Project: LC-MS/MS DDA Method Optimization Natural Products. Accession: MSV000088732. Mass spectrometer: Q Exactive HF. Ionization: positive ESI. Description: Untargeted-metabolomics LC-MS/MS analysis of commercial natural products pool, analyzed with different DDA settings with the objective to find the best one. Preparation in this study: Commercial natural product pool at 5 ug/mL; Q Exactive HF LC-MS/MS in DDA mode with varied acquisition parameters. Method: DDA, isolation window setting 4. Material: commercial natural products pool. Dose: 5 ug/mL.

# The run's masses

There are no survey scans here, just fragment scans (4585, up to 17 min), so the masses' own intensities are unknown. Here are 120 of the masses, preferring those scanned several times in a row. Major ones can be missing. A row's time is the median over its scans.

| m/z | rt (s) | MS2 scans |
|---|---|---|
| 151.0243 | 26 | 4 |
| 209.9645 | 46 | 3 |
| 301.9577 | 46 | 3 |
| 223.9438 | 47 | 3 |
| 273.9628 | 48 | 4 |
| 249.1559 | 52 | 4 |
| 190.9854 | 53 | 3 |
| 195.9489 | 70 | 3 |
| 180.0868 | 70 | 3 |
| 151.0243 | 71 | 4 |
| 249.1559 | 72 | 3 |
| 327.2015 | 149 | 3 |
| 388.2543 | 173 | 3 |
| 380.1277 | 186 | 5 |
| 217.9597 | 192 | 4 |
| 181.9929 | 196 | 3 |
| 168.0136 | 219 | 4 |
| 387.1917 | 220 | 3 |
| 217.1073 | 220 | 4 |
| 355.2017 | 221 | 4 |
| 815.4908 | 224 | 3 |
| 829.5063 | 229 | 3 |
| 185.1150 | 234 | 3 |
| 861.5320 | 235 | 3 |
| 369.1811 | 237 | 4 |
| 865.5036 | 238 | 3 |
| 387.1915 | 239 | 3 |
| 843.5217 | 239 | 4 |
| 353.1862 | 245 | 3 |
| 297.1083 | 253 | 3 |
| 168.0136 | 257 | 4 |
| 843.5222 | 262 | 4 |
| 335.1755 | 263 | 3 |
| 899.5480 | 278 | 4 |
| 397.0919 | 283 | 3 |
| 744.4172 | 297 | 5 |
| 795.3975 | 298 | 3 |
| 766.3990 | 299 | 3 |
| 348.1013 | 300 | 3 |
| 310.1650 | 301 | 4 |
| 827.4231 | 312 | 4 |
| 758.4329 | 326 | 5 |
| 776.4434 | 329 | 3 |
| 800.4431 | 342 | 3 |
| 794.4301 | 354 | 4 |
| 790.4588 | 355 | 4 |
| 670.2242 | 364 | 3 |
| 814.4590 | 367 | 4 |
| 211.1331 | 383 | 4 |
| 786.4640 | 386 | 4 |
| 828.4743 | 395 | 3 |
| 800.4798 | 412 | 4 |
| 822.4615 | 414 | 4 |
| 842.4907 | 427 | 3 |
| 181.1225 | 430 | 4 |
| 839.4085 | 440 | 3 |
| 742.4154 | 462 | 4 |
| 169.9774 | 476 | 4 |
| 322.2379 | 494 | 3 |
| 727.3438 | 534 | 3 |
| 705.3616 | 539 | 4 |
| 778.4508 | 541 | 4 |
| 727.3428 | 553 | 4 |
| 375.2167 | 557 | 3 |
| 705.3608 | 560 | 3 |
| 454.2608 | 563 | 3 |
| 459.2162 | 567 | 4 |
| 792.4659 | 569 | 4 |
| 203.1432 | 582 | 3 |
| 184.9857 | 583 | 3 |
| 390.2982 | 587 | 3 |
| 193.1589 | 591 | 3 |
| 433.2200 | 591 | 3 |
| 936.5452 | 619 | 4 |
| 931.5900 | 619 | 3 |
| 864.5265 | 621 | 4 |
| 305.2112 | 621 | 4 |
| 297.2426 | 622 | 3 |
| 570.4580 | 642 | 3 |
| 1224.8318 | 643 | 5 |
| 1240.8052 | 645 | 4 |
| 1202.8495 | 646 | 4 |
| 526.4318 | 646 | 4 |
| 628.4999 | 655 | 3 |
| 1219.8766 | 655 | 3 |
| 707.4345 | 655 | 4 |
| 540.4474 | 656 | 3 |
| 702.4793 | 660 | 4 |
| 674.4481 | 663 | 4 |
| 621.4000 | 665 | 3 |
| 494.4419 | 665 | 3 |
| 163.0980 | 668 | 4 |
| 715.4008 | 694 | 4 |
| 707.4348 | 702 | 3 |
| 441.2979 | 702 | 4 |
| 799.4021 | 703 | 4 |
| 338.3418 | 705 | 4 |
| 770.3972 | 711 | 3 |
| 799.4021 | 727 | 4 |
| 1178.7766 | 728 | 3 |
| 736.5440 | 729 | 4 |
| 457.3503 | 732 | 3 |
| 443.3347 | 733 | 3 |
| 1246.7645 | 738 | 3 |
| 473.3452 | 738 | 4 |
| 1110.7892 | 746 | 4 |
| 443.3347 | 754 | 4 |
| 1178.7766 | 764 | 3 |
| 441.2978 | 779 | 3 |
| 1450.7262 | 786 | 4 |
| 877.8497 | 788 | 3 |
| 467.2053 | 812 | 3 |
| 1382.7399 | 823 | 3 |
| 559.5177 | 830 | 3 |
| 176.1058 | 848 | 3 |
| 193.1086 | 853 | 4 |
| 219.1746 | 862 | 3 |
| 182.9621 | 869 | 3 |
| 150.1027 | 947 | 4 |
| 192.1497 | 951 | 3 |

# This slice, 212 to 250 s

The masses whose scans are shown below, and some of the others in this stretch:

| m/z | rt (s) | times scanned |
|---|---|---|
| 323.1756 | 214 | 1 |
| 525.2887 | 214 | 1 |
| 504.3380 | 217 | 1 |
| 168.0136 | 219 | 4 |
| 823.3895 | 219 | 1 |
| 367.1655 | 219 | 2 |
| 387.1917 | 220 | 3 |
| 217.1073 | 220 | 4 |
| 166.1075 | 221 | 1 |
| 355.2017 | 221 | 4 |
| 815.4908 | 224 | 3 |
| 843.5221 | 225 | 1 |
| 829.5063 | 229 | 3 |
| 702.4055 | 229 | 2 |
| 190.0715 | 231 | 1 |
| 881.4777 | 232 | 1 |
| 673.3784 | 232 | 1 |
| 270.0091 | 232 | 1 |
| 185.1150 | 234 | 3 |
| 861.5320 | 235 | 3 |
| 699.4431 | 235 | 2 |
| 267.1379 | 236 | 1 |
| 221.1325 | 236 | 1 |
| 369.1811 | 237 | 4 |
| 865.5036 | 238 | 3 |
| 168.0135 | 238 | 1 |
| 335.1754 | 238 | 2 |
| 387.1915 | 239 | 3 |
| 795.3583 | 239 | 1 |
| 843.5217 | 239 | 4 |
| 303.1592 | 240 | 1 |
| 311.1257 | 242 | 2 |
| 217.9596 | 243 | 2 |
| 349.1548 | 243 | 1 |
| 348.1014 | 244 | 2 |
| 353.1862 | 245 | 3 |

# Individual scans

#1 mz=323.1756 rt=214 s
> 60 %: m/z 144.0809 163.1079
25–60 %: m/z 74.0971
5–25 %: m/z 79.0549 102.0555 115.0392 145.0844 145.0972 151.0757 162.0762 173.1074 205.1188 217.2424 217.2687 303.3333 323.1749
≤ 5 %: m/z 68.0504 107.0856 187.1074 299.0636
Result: Tentative composition C20H23N2O2+. The call may need more than this one scan. Estimated probability 0.77.
Fragment ions:
  68.0504: C4H6N+
  74.0971: C4H12N+
  79.0549: C6H7+
  102.0555: C4H8NO2+
  107.0856: C8H11+
  144.0809: C10H10N+ (loss of C10H13NO2)
  145.0972: C6H13N2O2+ (loss of C14H10)
  151.0757: C9H11O2+ (loss of C11H12N2)
  173.1074: C11H13N2+ (loss of C9H10O2)
  323.1749: C20H23N2O2+ precursor

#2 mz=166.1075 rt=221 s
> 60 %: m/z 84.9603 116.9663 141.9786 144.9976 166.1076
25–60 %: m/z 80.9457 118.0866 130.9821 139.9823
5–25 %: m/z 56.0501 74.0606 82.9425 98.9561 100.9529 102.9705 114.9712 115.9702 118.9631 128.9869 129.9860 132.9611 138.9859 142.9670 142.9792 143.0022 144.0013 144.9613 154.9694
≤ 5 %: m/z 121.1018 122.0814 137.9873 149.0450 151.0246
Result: Ion formula C6H16NO4+; adduct and structure open. A better scan would help confirm this. Much of the strong signal is not assigned to this ion.

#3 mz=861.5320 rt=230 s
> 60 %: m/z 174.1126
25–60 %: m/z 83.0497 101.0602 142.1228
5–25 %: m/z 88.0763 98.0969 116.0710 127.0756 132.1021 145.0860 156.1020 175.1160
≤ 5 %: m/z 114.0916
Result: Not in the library, but it fragments like Spiramycin (COC1C(O)CC(=O)OC(C)CC=CC=CC(OC2CCC(N(C)C)C(C)O2)C(C)CC(CC=O)C1OC1OC(C)C(OC2CC(C)(O)C(O)C(C)O2)C(N(C)C)C1O) offset by +18.0106 = +H2O. 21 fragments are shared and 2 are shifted. Ion formula C43H77N2O15+. Reads as water added: a hydrated form, or a less dehydrated ion of the same compound. Treat the relationship as a lead only.
Fragment ions:
  83.0497: C5H7O+
  88.0763: C4H10NO+
  98.0969: C6H12N+
  101.0602: C5H9O2+
  114.0916: C6H12NO+
  116.0710: C5H10NO2+
  127.0756: C7H11O2+
  132.1021: C6H14NO2+
  142.1228: C8H16NO+
  145.0860: C7H13O3+
  156.1020: C8H14NO2+
  174.1126: C8H16NO3+

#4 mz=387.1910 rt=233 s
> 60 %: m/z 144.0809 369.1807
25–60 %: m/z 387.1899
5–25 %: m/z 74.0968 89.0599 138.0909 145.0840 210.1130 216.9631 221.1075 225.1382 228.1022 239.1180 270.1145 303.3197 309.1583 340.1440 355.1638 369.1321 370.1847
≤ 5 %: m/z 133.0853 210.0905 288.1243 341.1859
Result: Ion C21H27N2O5+, likely [M+H]+ of C21H26N2O5; structure open. Estimated probability 0.92.
Fragment ions:
  74.0968: C4H12N+
  138.0909: C8H12NO+
  144.0809: C10H10N+
  210.1130: C11H16NO3+ (loss of C10H11NO2)
  221.1075: C15H13N2+ (loss of C6H14O5)
  225.1382: C15H17N2+ (loss of C6H10O5)
  228.1022: C14H14NO2+ (loss of C7H13NO3)
  239.1180: C15H15N2O+ (loss of C6H12O4)
  288.1243: C16H18NO4+ (loss of C5H9NO)
  309.1583: C16H23NO5+•
  341.1859: C20H25N2O3+ (loss of CH2O2)
  369.1807: C21H25N2O4+ (loss of H2O)
  387.1899: C21H27N2O5+ precursor

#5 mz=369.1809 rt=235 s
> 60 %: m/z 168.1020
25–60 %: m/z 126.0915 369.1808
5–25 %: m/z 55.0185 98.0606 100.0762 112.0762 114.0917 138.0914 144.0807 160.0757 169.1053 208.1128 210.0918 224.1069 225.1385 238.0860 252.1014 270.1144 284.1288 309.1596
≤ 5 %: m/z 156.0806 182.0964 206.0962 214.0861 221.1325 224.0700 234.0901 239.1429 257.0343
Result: Ion formula C21H25N2O4+; adduct and structure open. Estimated probability 0.99.
Fragment ions:
  55.0185: C3H3O+
  98.0606: C5H8NO+
  100.0762: C5H10NO+
  112.0762: C6H10NO+
  114.0917: C6H12NO+
  126.0915: C7H12NO+
  138.0914: C8H12NO+
  144.0807: C10H10N+
  156.0806: C11H10N+
  160.0757: C10H10NO+
  168.1020: C9H14NO2+
  182.0964: C13H12N+ (loss of C8H13NO4)
  206.0962: C15H12N+ (loss of C6H13NO4)
  208.1128: C15H14N+ (loss of C6H11NO4)
  210.0918: C14H12NO+ (loss of C7H13NO3)
  214.0861: C13H12NO2+ (loss of C8H13NO2)
  221.1325: C17H17+ (loss of C4H8N2O4)
  224.1069: C15H14NO+ (loss of C6H11NO3)
  225.1385: C15H17N2+ (loss of C6H8O4)
  238.0860: C15H12NO2+ (loss of C6H13NO2)
  239.1429: C17H19O+ (loss of C4H6N2O3)
  252.1014: C16H14NO2+ (loss of C5H11NO2)
  284.1288: C17H18NO3+ (loss of C4H7NO)
  309.1596: C19H21N2O2+ (loss of C2H4O2)
  369.1808: C21H25N2O4+ precursor

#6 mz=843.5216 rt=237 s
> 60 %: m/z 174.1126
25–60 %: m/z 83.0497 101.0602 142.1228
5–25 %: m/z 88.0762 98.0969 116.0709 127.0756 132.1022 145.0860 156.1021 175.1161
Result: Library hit: Spiramycin; C43H74N2O14; [M+H]+; COC1C(O)CC(=O)OC(C)CC=CC=CC(OC2CCC(N(C)C)C(C)O2)C(C)CC(CC=O)C1OC1OC(C)C(OC2CC(C)(O)C(O)C(C)O2)C(N(C)C)C1O. (Organooxygen compounds).
Fragment ions:
  83.0497: C5H7O+
  88.0762: C4H10NO+
  98.0969: C6H12N+
  101.0602: C5H9O2+
  116.0709: C5H10NO2+
  127.0756: C7H11O2+
  132.1022: C6H14NO2+
  142.1228: C8H16NO+
  145.0860: C7H13O3+
  156.1021: C8H14NO2+
  174.1126: C8H16NO3+

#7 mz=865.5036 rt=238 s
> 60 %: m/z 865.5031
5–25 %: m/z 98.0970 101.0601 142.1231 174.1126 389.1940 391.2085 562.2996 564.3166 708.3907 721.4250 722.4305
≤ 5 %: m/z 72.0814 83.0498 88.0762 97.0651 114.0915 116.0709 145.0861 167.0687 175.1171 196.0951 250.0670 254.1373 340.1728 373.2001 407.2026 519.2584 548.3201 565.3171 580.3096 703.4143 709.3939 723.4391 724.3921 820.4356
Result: Elutes with scan 6, and the two masses fit one molecule, C43H74N2O14, as [M+H]+ there and [M+Na]+ here. Formula C43H74N2O14, ion [M+Na]+. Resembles Spiramycin (COC1C(O)CC(=O)OC(C)CC=CC=CC(OC2CCC(N(C)C)C(C)O2)C(C)CC(CC=O)C1OC1OC(C)C(OC2CC(C)(O)C(O)C(C)O2)C(N(C)C)C1O) but not peak for peak; possibly an isomer. Compound class: Organic oxygen compounds / Organooxygen compounds.
Fragment ions:
  83.0498: C5H7O+
  88.0762: C4H10NO+
  98.0970: C6H12N+
  101.0601: C5H9O2+
  114.0915: C6H12NO+
  142.1231: C8H16NO+
  174.1126: C8H16NO3+
  254.1373: C11H21NNaO4+
  389.1940: C20H30NaO6+
  391.2085: C17H31N2O8+
  407.2026: C17H31N2O9+
  548.3201: C28H47NNaO8+
  562.2996: C28H45NNaO9+
  580.3096: C28H47NNaO10+
  703.4143: C36H60N2NaO10+ (loss of C7H14O4)
  721.4250: C36H62N2NaO11+ (loss of C7H12O3)
  865.5031: C43H74N2NaO14+ precursor

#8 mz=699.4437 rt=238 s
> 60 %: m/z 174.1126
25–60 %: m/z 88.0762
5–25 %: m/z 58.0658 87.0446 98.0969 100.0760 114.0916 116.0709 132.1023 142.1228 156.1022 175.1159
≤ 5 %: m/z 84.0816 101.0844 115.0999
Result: C36H62N2O11, [M+H]+, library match (level 2). SMILES COC1C(O)CC(=O)OC(C)CC=CC=CC(OC2CCC(N(C)C)C(C)O2)C(C)CC(CC=O)C1OC1OC(C)C(O)C(N(C)C)C1O A positional isomer or stereoisomer could give the same spectrum.
Fragment ions:
  84.0816: C5H10N+
  88.0762: C4H10NO+
  98.0969: C6H12N+
  100.0760: C5H10NO+
  114.0916: C6H12NO+
  116.0709: C5H10NO2+
  132.1023: C6H14NO2+
  142.1228: C8H16NO+
  156.1022: C8H14NO2+
  174.1126: C8H16NO3+

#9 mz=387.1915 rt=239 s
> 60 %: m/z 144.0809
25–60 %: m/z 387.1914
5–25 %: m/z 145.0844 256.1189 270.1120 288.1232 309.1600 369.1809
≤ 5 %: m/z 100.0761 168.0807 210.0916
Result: Ion C21H27N2O5+, likely [M+H]+ of C21H26N2O5; structure open. Estimated probability 0.98.
Fragment ions:
  100.0761: C5H10NO+
  144.0809: C10H10N+
  168.0807: C12H10N+
  210.0916: C14H12NO+ (loss of C7H15NO4)
  256.1189: C12H18NO5+ (loss of C9H9N)
  270.1120: C16H16NO3+ (loss of C5H11NO2)
  288.1232: C16H18NO4+ (loss of C5H9NO)
  309.1600: C19H21N2O2+ (loss of C2H6O3)
  369.1809: C21H25N2O4+ (loss of H2O)
  387.1914: C21H27N2O5+ precursor

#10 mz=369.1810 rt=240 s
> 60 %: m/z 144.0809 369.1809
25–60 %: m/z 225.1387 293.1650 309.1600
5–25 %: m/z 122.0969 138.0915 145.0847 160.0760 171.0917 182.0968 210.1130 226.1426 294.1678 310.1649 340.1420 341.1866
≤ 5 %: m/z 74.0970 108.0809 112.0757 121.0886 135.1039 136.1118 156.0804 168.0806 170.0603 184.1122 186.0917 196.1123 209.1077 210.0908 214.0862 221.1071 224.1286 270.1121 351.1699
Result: Ion formula C21H25N2O4+; adduct and structure open. Estimated probability 1.00.
Fragment ions:
  74.0970: C4H12N+
  108.0809: C7H10N+
  112.0757: C6H10NO+
  122.0969: C8H12N+
  136.1118: C9H14N+
  138.0915: C8H12NO+
  144.0809: C10H10N+
  156.0804: C11H10N+
  160.0760: C10H10NO+
  168.0806: C12H10N+
  170.0603: C11H8NO+ (loss of C10H17NO3)
  171.0917: C11H11N2+ (loss of C10H14O4)
  182.0968: C13H12N+ (loss of C8H13NO4)
  184.1122: C13H14N+ (loss of C8H11NO4)
  186.0917: C12H12NO+ (loss of C9H13NO3)
  196.1123: C14H14N+ (loss of C7H11NO4)
  209.1077: C14H13N2+ (loss of C7H12O4)
  210.0908: C14H12NO+ (loss of C7H13NO3)
  210.1130: C11H16NO3+ (loss of C10H9NO)
  214.0862: C13H12NO2+ (loss of C8H13NO2)
  221.1071: C15H13N2+ (loss of C6H12O4)
  224.1286: C12H18NO3+ (loss of C9H7NO)
  225.1387: C15H17N2+ (loss of C6H8O4)
  270.1121: C16H16NO3+ (loss of C5H9NO)
  293.1650: C19H21N2O+ (loss of C2H4O3)
  309.1600: C19H21N2O2+ (loss of C2H4O2)
  340.1420: C19H20N2O4+•
  341.1866: C20H25N2O3+ (loss of CO)
  351.1699: C21H23N2O3+ (loss of H2O)
  369.1809: C21H25N2O4+ precursor

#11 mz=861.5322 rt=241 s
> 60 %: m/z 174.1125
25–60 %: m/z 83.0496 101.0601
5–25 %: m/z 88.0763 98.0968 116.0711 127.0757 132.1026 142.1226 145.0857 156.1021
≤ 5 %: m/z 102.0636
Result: Ion formula C43H77N2O15+; adduct and structure open. Estimated probability 1.00.
Fragment ions:
  83.0496: C5H7O+
  88.0763: C4H10NO+
  98.0968: C6H12N+
  101.0601: C5H9O2+
  116.0711: C5H10NO2+
  127.0757: C7H11O2+
  132.1026: C6H14NO2+
  142.1226: C8H16NO+
  145.0857: C7H13O3+
  156.1021: C8H14NO2+
  174.1125: C8H16NO3+

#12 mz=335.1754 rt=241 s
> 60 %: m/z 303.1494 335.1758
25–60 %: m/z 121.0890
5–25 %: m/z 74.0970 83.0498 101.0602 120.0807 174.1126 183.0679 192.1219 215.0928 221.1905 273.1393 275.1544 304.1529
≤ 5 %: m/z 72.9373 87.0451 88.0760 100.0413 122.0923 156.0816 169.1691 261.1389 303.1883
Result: Ion formula C21H23N2O2+; adduct and structure open. Estimated probability 1.00.
Chance of each structure for C21H22N2O2 [M+H]+:
  0.13 C=CC12C=CCN3CCC4(C(=C(C(=O)OC)C1)Nc1ccccc14)C32
  0.87 not listed
Fragment ions:
  74.0970: C4H12N+
  83.0498: C5H7O+
  87.0451: C4H7O2+
  88.0760: C4H10NO+
  101.0602: C5H9O2+
  120.0807: C8H10N+
  121.0890: C8H11N+•
  156.0816: C11H10N+ (loss of C10H13NO2)
  261.1389: C18H17N2+ (loss of C3H6O2)
  273.1393: C19H17N2+ (loss of C2H6O2)
  275.1544: C19H19N2+ (loss of C2H4O2)
  303.1494: C20H19N2O+ (loss of CH4O)
  335.1758: C21H23N2O2+ precursor

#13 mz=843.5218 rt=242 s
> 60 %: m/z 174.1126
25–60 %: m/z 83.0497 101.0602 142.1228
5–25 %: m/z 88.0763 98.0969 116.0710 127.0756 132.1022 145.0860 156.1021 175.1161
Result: Neutral formula C43H74N2O14 ([M+H]+); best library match Spiramycin, SMILES COC1C(O)CC(=O)OC(C)CC=CC=CC(OC2CCC(N(C)C)C(C)O2)C(C)CC(CC=O)C1OC1OC(C)C(OC2CC(C)(O)C(O)C(C)O2)C(N(C)C)C1O. Isomers are not excluded. Class: Organooxygen compounds.
Fragment ions:
  83.0497: C5H7O+
  88.0763: C4H10NO+
  98.0969: C6H12N+
  101.0602: C5H9O2+
  116.0710: C5H10NO2+
  127.0756: C7H11O2+
  132.1022: C6H14NO2+
  142.1228: C8H16NO+
  145.0860: C7H13O3+
  156.1021: C8H14NO2+
  174.1126: C8H16NO3+

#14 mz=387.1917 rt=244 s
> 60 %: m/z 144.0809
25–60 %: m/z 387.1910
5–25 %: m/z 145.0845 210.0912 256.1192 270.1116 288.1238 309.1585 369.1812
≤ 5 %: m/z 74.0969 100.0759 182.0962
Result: Ion C21H27N2O5+, likely [M+H]+ of C21H26N2O5; structure open. Estimated probability 0.97.
Fragment ions:
  74.0969: C4H12N+
  100.0759: C5H10NO+
  144.0809: C10H10N+
  182.0962: C13H12N+
  210.0912: C14H12NO+ (loss of C7H15NO4)
  256.1192: C12H18NO5+ (loss of C9H9N)
  288.1238: C16H18NO4+ (loss of C5H9NO)
  309.1585: C16H23NO5+•
  369.1812: C21H25N2O4+ (loss of H2O)
  387.1910: C21H27N2O5+ precursor

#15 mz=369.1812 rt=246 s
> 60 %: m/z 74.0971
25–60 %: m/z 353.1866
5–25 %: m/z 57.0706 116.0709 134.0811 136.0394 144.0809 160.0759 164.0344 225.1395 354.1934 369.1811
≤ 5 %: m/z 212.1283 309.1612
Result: Ion formula C21H25N2O4+; adduct and structure open. Estimated probability 0.98.
Fragment ions:
  57.0706: C4H9+
  74.0971: C4H12N+
  116.0709: C5H10NO2+
  134.0811: C5H12NO3+
  136.0394: C7H6NO2+
  144.0809: C10H10N+
  160.0759: C10H10NO+
  164.0344: C8H6NO3+
  212.1283: C11H18NO3+ (loss of C10H7NO)
  225.1395: C15H17N2+ (loss of C6H8O4)
  309.1612: C19H21N2O2+ (loss of C2H4O2)
  369.1811: C21H25N2O4+ precursor

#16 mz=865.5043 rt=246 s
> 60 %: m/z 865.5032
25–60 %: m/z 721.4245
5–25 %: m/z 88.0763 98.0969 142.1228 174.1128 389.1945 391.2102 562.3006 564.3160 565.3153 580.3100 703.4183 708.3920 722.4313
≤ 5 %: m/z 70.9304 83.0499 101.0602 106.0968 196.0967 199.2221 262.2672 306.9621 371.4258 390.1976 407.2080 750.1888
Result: Elutes with scan 6, and the two masses fit one molecule, C43H74N2O14, as [M+H]+ there and [M+Na]+ here. Tentative: Spiramycin (C43H74N2O14, [M+Na]+), C1CC(N(C)C)C(C)OC1OC1C=CC=CCC(C)OC(=O)CC(O)C(OC)C(OC2OC(C)C(OC3CC(C)(O)C(O)C(C)O3)C(N(C)C)C2O)C(CC=O)CC1C, or a close isomer. Compound class: Organic oxygen compounds > Organooxygen compounds.
Fragment ions:
  83.0499: C5H7O+
  88.0763: C4H10NO+
  98.0969: C6H12N+
  101.0602: C5H9O2+
  142.1228: C8H16NO+
  174.1128: C8H16NO3+
  389.1945: C20H30NaO6+
  391.2102: C20H32NaO6+
  407.2080: C22H31O7+
  580.3100: C28H47NNaO10+
  708.3920: C35H59NNaO12+ (loss of C8H15NO2)
  721.4245: C36H62N2NaO11+ (loss of C7H12O3)
  865.5032: C43H74N2NaO14+ precursor

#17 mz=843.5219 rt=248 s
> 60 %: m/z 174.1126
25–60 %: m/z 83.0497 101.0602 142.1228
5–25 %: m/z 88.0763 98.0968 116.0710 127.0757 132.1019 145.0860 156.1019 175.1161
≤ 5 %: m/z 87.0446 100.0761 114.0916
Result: Neutral formula C43H74N2O14 ([M+H]+); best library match Spiramycin, SMILES C1C(=O)OC(C)CC=CC=CC(OC2CCC(N(C)C)C(C)O2)C(C)CC(CC=O)C(OC2OC(C)C(OC3CC(C)(O)C(O)C(C)O3)C(N(C)C)C2O)C(OC)C1O. Class: Organic oxygen compounds / Organooxygen compounds.
Fragment ions:
  83.0497: C5H7O+
  87.0446: C4H7O2+
  88.0763: C4H10NO+
  98.0968: C6H12N+
  100.0761: C5H10NO+
  101.0602: C5H9O2+
  114.0916: C6H12NO+
  116.0710: C5H10NO2+
  127.0757: C7H11O2+
  132.1019: C6H14NO2+
  142.1228: C8H16NO+
  145.0860: C7H13O3+
  156.1019: C8H14NO2+
  174.1126: C8H16NO3+

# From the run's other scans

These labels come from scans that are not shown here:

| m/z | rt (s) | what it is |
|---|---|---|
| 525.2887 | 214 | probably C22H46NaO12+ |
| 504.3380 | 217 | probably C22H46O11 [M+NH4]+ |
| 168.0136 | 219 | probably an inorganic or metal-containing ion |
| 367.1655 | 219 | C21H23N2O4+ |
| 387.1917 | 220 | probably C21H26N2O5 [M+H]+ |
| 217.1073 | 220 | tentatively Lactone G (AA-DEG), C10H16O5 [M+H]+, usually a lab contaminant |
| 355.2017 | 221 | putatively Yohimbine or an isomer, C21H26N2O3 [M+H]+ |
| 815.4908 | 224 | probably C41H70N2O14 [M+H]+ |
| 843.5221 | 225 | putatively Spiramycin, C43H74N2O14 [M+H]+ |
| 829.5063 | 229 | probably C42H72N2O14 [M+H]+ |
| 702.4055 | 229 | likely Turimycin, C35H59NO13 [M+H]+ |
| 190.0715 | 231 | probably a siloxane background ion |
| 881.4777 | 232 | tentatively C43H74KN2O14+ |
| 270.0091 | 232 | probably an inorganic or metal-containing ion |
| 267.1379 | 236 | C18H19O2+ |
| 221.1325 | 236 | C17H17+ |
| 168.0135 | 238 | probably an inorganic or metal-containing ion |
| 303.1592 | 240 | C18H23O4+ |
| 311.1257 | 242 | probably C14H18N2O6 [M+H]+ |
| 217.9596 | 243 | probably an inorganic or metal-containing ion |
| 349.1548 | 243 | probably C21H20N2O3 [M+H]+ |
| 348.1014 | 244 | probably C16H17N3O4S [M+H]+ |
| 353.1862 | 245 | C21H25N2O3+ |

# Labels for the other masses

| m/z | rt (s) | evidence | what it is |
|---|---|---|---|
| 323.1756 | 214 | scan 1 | tentatively C20H23N2O2+ |
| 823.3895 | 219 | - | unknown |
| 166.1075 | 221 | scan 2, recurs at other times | probably C6H16NO4+ (the spectrum may be mixed) (perhaps background, or a peak's tail) |
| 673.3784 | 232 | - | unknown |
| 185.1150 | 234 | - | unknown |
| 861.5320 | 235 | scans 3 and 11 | C43H77N2O15+ |
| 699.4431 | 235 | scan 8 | putatively COC1C(O)CC(=O)OC(C)CC=CC=CC(OC2CCC(N(C)C)C(C)O2)C(C)CC(CC=O)C1OC1OC(C)C(O)C(N(C)C)C1O, C36H62N2O11 [M+H]+ |
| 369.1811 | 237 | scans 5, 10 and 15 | C21H25N2O4+ |
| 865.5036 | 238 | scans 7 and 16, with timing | probably [M+Na]+ of the molecule that gives 843.5217 (putatively Spiramycin) |
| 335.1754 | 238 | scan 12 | C21H23N2O2+ |
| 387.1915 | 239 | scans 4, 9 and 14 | probably C21H26N2O5 [M+H]+ |
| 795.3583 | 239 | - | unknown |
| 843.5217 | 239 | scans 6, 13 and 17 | putatively Spiramycin, C43H74N2O14 [M+H]+ |

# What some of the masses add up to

- At 239 s, 2 masses probably come from one molecule, putatively Spiramycin (C43H74N2O14): 843.5217 [M+H]+ and 865.5036 [M+Na]+.